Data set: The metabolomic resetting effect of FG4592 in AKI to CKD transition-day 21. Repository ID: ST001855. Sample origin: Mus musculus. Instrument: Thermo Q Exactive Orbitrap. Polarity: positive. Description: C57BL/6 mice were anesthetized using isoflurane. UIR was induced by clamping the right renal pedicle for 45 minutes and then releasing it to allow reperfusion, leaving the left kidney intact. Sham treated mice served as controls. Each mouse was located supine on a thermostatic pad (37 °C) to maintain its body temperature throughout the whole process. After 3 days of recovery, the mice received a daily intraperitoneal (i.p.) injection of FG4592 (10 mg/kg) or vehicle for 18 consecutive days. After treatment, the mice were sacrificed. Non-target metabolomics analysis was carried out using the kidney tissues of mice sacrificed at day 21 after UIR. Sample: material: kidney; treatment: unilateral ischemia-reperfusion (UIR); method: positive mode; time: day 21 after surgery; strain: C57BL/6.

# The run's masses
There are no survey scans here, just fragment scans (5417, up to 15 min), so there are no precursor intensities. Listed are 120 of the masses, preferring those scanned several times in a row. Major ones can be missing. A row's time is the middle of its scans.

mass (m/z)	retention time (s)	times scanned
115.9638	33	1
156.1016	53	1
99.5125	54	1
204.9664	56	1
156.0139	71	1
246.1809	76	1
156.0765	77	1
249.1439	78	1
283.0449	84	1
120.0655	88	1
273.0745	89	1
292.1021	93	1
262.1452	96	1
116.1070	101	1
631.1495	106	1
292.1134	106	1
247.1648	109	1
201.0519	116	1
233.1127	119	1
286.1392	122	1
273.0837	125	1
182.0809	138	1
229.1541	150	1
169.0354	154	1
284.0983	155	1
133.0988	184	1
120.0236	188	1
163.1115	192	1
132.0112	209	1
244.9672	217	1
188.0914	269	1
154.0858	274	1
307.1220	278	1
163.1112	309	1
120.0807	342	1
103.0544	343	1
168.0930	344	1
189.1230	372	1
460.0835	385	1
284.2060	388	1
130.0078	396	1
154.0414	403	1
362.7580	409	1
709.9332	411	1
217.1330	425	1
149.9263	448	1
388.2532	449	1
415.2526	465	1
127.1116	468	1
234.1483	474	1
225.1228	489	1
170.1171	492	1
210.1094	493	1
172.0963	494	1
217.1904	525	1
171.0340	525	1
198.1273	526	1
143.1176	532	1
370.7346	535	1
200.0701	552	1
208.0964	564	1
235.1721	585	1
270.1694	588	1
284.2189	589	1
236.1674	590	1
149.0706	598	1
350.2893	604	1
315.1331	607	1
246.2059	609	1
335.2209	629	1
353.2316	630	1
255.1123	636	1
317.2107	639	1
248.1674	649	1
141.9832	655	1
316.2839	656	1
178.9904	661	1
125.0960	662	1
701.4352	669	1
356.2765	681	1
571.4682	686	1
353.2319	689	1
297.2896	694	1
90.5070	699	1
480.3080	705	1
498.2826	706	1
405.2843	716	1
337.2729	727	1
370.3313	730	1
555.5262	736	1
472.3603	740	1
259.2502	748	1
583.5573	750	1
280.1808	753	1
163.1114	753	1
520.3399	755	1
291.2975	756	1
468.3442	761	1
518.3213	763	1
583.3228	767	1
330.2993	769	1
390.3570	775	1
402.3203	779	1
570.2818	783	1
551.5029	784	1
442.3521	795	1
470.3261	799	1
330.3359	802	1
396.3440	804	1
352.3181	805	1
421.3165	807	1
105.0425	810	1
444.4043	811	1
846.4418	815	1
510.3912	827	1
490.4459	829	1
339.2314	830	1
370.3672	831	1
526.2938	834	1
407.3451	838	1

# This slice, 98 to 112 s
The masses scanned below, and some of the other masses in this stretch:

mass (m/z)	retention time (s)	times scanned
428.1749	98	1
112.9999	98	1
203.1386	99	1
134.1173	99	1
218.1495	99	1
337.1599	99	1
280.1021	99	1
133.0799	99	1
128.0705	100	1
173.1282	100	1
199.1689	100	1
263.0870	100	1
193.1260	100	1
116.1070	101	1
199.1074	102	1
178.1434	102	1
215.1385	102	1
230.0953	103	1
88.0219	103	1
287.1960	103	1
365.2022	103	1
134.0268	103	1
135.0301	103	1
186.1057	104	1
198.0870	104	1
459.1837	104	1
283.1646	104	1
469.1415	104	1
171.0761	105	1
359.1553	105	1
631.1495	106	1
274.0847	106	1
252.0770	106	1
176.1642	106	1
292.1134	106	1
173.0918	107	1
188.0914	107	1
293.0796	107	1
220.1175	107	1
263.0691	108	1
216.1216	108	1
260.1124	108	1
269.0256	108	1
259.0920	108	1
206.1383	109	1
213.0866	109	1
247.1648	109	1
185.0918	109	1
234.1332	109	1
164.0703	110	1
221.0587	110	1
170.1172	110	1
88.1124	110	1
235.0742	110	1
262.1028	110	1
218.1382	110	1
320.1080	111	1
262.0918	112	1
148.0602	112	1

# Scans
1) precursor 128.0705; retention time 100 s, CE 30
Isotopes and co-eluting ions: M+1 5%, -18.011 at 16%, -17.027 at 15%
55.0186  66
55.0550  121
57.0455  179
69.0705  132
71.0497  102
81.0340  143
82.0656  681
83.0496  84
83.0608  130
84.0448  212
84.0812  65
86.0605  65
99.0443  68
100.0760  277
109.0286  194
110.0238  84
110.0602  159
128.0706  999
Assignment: The ion is C6H10NO2+.

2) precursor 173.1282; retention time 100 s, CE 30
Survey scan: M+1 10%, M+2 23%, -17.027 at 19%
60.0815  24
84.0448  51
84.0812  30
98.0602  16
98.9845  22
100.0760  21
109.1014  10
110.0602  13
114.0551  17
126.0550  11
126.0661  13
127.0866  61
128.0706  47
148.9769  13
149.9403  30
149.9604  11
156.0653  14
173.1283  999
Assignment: The ion is C8H17N2O2+.

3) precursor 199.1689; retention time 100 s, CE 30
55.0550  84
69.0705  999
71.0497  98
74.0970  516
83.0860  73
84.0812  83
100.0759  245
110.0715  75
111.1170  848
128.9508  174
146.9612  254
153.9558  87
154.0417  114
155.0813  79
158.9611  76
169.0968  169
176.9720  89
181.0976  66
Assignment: The ion is C12H23O2+.

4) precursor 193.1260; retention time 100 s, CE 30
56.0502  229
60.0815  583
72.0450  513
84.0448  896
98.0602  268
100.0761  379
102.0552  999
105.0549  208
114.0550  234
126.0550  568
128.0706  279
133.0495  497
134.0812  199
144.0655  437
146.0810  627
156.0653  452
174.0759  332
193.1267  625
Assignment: Unknown. The spectrum may be mixed.

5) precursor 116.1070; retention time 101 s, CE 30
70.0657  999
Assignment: The ion is C6H14NO+.

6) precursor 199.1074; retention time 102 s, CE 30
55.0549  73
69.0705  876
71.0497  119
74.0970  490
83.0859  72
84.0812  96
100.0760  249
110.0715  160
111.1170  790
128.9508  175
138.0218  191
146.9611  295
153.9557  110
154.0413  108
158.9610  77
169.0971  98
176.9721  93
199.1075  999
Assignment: The ion is C9H15N2O3+.

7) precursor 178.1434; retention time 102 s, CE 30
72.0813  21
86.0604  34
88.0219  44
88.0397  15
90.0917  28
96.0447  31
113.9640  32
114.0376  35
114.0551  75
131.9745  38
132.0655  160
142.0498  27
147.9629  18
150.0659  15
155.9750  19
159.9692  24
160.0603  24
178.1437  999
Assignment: Best ion formula, uncertain: C8H20NO3+. This ion alone may not settle the call. The spectrum may be mixed.

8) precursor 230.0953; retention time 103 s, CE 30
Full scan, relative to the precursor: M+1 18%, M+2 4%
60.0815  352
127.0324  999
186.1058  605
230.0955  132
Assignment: The ion is C9H16N3O2S+. Likely class: Carboxylic acids and derivatives.

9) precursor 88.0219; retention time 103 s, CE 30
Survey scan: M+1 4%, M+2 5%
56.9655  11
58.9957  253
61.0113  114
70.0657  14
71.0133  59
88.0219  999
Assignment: The ion is C3H6NS+.

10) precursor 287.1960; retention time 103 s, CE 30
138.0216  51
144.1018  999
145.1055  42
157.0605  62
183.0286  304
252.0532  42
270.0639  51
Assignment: The ion is C14H27N2O4+. Likely class: Carboxylic acids and derivatives.

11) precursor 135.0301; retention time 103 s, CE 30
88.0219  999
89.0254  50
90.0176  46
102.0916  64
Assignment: [M+H]+ of C4H7NO2S, probably Thiazolidine-4-carboxylic acid, O=C(O)C1CSCN1. Likely class: Carboxylic acids and derivatives. The selected precursor is its M+1 isotope peak. The spectrum may be mixed.

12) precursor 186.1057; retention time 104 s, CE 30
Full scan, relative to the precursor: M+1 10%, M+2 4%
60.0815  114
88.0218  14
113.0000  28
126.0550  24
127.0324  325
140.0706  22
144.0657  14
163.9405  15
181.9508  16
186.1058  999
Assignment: The ion is C8H16N3S+. Possibly formed in the source.

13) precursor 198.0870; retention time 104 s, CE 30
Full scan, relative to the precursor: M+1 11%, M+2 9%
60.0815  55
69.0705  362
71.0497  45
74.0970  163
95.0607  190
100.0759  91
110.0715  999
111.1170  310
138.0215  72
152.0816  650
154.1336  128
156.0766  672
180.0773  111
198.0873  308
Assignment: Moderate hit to N-Acetylhistidine, CC(O)=NC(Cc1cnc[nH]1)C(=O)O; C8H11N3O3 as [M+H]+. The formula is firmer than the structure. Compound class: Carboxylic acids and derivatives.

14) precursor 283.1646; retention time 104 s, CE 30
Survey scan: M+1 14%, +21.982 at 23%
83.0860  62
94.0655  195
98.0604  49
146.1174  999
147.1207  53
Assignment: Small ions: 94.0655 C6H8N+, 83.0860 C6H11+. Ranked ion formulas (unconfirmed): C14H23N2O4+ 0.64. If right, neutral C14H22N2O4, [M+H]+.

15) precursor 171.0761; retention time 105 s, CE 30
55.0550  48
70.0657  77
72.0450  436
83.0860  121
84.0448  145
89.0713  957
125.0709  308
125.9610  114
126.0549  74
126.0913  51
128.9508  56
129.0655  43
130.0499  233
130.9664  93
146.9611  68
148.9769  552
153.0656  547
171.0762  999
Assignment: Losses from the precursor: H2O to 153.0656, CH2O2 to 125.0709. Tentatively Aceglutamide, CC(=O)NC(CCC(N)=O)C(=O)O (C7H12N2O4, [M+H-H2O]+). The spectrum may be mixed.
Possible structures for C7H12N2O4 [M+H-H2O]+ (probability): Aceglutamide, CC(=O)NC(CCC(N)=O)C(=O)O: 51% | none of these: 49%

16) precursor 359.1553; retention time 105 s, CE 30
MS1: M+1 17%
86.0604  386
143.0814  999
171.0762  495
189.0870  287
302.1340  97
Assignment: Likely formula C14H22N4O7 ([M+H]+, ion C14H23N4O7+). Likely class: Carboxylic acids and derivatives.
Possible structures for C14H22N4O7 [M+H]+ (probability): NCC(=O)N1CC(O)CC1C(=O)N1CC(O)CC1C(=O)NCC(=O)O (in silico): 17% | none of these: 83%

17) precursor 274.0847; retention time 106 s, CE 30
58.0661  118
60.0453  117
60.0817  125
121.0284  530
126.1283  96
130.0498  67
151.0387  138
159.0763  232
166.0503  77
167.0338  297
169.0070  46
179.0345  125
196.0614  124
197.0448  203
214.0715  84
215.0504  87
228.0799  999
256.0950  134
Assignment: Losses from the precursor: CH2O2 to 228.0799. Small ions: 159.0763 C6H11N2O3+, 130.0498 C5H8NO3+, 126.1283 C8H16N+. Ranked ion formulas (unconfirmed): C10H16N3O4S+ 0.83. If right, neutral C10H15N3O4S, [M+H]+. The spectrum may be mixed.

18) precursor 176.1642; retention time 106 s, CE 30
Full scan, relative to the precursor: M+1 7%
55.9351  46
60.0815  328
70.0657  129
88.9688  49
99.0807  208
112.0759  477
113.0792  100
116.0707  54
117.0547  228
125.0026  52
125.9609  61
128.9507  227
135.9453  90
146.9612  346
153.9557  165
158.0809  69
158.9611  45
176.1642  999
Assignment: Best ion formula, uncertain: C9H22NO2+.

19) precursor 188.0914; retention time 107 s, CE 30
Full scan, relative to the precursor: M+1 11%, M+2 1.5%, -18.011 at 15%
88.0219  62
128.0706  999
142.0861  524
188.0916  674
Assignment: The ion is C8H14NO4+. Likely class: Carboxylic acids and derivatives.

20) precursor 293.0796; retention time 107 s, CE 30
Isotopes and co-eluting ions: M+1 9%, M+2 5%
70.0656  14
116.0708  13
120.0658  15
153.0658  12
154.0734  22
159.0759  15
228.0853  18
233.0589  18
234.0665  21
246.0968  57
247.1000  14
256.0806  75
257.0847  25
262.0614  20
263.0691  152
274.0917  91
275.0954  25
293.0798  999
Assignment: Losses from the precursor: CH2O to 263.0691, C2H4O2 to 233.0589. Small ions: 120.0658 C4H10NO3+, 116.0708 C5H10NO2+, 70.0656 C4H8N+.

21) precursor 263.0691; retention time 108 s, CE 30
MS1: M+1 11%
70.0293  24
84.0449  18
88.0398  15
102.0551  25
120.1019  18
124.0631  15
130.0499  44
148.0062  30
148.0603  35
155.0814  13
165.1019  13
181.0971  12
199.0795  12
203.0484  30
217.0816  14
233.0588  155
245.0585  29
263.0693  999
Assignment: Precursor ion composition C9H15N2O5S+; no structure assigned.

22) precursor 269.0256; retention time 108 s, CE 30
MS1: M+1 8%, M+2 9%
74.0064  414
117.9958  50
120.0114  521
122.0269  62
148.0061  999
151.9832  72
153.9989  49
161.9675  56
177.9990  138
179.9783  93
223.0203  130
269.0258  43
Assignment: Likely formula C7H12N2O5S2 ([M+H]+, ion C7H13N2O5S2+). Likely class: Carboxylic acids and derivatives.
Possible structures for C7H12N2O5S2 [M+H]+ (probability): NC(CSSCC(NC=O)C(=O)O)C(=O)O (in silico): 16% | none of these: 84%

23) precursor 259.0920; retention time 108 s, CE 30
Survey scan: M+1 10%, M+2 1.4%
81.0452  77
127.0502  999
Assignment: Likely formula C10H14N2O6 ([M+H]+, ion C10H15N2O6+).
Possible structures for C10H14N2O6 [M+H]+ (probability): Imidazoleacetic acid riboside, O=C(O)Cc1cn(C2OC(CO)C(O)C2O)cn1: 35% | O=C(O)Cc1cncn1C1OC(CO)C(O)C1O: 5% | none of these: 60%

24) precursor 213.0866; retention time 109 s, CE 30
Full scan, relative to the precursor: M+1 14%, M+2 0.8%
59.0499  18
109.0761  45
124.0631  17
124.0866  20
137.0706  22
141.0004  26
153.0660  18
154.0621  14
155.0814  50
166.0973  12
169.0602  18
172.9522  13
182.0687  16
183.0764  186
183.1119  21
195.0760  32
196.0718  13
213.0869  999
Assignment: Best ion formula, uncertain: C9H13N2O4+.

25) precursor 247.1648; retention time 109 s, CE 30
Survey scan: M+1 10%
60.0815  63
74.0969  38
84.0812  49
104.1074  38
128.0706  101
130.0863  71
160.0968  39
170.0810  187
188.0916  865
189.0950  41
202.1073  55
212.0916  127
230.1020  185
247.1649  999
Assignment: Losses from the precursor: C3H9N to 188.0916. Best ion formula, uncertain: C11H23N2O4+.
Possible structures (probability): CNC(CC(=O)O)CC(=O)OCC[N+](C)(C)C as [M]+ (in silico): 4% | CC(C)NCCCC(=O)NCC(C)(O)C(=O)O as [M+H]+: 3% | COC(CNC(=O)CCCNC(C)C)C(=O)O as [M+H]+: 3% | none of these: 90%

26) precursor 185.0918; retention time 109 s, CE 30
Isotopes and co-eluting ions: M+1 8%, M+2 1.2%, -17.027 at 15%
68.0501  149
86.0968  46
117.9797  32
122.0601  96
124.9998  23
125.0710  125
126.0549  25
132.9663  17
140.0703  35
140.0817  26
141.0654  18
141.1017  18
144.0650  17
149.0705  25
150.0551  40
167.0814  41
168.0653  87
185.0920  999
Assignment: The ion is C8H13N2O3+.

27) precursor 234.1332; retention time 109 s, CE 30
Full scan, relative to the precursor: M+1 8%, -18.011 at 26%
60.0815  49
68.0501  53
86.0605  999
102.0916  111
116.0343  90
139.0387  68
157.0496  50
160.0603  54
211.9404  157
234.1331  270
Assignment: Losses from the precursor: C5H8O4 to 102.0916. Best ion formula, uncertain: C10H20NO5+. Likely class: Carboxylic acids and derivatives.
Possible structures for C10H19NO5 [M+H]+ (probability): Hopantenic acid, CC(C)(CO)C(O)C(=O)NCCCC(=O)O: 19% | COCCOCCOC(=O)C1CC(O)CN1: 8% | COC(OC)C1(O)CC(C(C)C)OC(=O)N1: 5% | none of these: 68%

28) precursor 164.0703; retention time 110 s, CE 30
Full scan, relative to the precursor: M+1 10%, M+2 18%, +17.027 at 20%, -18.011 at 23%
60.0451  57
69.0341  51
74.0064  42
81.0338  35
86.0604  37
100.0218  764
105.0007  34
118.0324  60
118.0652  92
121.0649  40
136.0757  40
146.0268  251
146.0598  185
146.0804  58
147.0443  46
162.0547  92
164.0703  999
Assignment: Losses from the precursor: H2O to 146.0598, CH2O2 to 118.0652. Best ion formula, uncertain: C9H10NO2+.

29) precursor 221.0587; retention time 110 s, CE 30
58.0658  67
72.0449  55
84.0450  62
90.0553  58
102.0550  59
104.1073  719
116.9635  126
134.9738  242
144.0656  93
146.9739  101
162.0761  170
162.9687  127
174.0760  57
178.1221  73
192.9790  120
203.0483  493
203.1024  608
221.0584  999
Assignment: Losses from the precursor: H2O to 203.0483. Small ions: 144.0656 C6H10NO3+, 102.0550 C4H8NO2+, 90.0553 C3H8NO2+, 84.0450 C4H6NO+, 58.0658 C3H8N+. The spectrum may be mixed.

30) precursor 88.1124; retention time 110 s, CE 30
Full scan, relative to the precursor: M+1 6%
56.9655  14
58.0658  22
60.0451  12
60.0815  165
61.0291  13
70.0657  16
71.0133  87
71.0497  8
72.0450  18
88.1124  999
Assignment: Losses from the precursor: C2H4 to 60.0815. Likely formula C5H13N ([M+H]+, ion C5H14N+). Likely class: Organonitrogen compounds.
Possible structures for C5H13N [M+H]+ (probability): Isoamylamine, CC(C)CCN: 42% | Pentylamine, CCCCCN: 6% | N,N-dimethylpropan-1-amine, CCCN(C)C: 6% | N-ethylpropan-1-amine, CCCNCC: 5% | N-ethylpropan-2-amine, CCNC(C)C: 5% | none of these: 36%

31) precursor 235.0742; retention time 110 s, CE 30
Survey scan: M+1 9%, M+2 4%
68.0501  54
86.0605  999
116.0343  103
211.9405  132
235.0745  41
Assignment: Best ion formula, uncertain: C8H15N2O4S+. Likely class: Carboxylic acids and derivatives.
Possible structures for C8H14N2O4S [M+H]+ (probability): Hydroxyprolyl-Cysteine, O=C(O)C(CS)NC(=O)C1CC(O)CN1: 16% | N-cyclopropylsulfonyl-4-hydroxypyrrolidine-2-carboxamide, O=C(NS(=O)(=O)C1CC1)C1CC(O)CN1: 4% | none of these: 80%

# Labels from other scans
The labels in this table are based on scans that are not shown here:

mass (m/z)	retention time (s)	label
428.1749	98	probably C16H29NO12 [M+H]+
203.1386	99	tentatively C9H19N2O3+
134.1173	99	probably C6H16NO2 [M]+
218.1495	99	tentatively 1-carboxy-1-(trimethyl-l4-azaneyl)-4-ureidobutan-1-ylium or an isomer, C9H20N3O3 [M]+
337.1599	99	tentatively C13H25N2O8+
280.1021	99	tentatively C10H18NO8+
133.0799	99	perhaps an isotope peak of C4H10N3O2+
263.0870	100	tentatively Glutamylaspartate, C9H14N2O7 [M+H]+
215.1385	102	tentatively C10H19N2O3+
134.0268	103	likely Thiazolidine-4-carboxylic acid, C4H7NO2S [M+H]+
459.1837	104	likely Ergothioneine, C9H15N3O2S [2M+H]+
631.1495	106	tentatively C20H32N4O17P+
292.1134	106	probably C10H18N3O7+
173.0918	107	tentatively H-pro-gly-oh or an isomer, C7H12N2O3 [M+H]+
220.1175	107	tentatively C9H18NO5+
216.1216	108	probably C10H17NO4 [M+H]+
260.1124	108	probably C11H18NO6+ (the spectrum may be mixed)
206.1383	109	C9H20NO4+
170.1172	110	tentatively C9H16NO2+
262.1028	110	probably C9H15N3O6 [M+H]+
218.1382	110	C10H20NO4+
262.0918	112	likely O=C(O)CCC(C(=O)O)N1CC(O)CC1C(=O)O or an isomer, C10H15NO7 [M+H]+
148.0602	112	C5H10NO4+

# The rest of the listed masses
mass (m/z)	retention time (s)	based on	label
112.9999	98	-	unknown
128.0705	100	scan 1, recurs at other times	C6H10NO2+ (perhaps background, or a peak's tail)
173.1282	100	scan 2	C8H17N2O2+
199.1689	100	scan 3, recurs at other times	C12H23O2+ (perhaps background, or a peak's tail)
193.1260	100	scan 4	unknown
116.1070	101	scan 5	C6H14NO+
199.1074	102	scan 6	C9H15N2O3+
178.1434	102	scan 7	tentatively C8H20NO3+ (the spectrum may be mixed)
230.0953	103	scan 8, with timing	probably [M+H]+ of the molecule that gives 459.1837 (likely Ergothioneine)
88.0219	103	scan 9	C3H6NS+
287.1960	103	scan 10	C14H27N2O4+
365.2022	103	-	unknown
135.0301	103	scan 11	perhaps an isotope peak of C4H8NO2S+
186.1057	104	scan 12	probably C8H16N3S+
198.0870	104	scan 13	tentatively N-Acetylhistidine or an isomer, C8H11N3O3 [M+H]+
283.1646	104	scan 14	unknown
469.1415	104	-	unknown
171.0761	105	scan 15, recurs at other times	tentatively Aceglutamide, C7H12N2O4 [M+H-H2O]+ (the spectrum may be mixed) (perhaps background, or a peak's tail)
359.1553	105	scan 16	probably C14H22N4O7 [M+H]+
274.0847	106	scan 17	unknown
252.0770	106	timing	probably [M+Na]+ of the molecule that gives 459.1837 (likely Ergothioneine)
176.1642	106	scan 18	tentatively C9H22NO2+
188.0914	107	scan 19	C8H14NO4+
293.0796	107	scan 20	unknown
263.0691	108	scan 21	C9H15N2O5S+
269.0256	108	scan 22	probably C7H12N2O5S2 [M+H]+
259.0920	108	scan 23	probably C10H14N2O6 [M+H]+
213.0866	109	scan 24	tentatively C9H13N2O4+
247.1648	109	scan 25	tentatively C11H23N2O4+
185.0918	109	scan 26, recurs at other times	C8H13N2O3+ (perhaps background, or a peak's tail)
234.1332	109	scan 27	tentatively C10H20NO5+
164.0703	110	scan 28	tentatively C9H10NO2+
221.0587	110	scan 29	unknown
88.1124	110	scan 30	probably C5H13N [M+H]+
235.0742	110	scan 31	tentatively C8H15N2O4S+
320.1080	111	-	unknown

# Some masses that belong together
- At 104 s, 3 masses probably come from one molecule, likely Ergothioneine (C9H15N3O2S): 459.1837 [2M+H]+, 230.0953 [M+H]+ and 252.0770 [M+Na]+.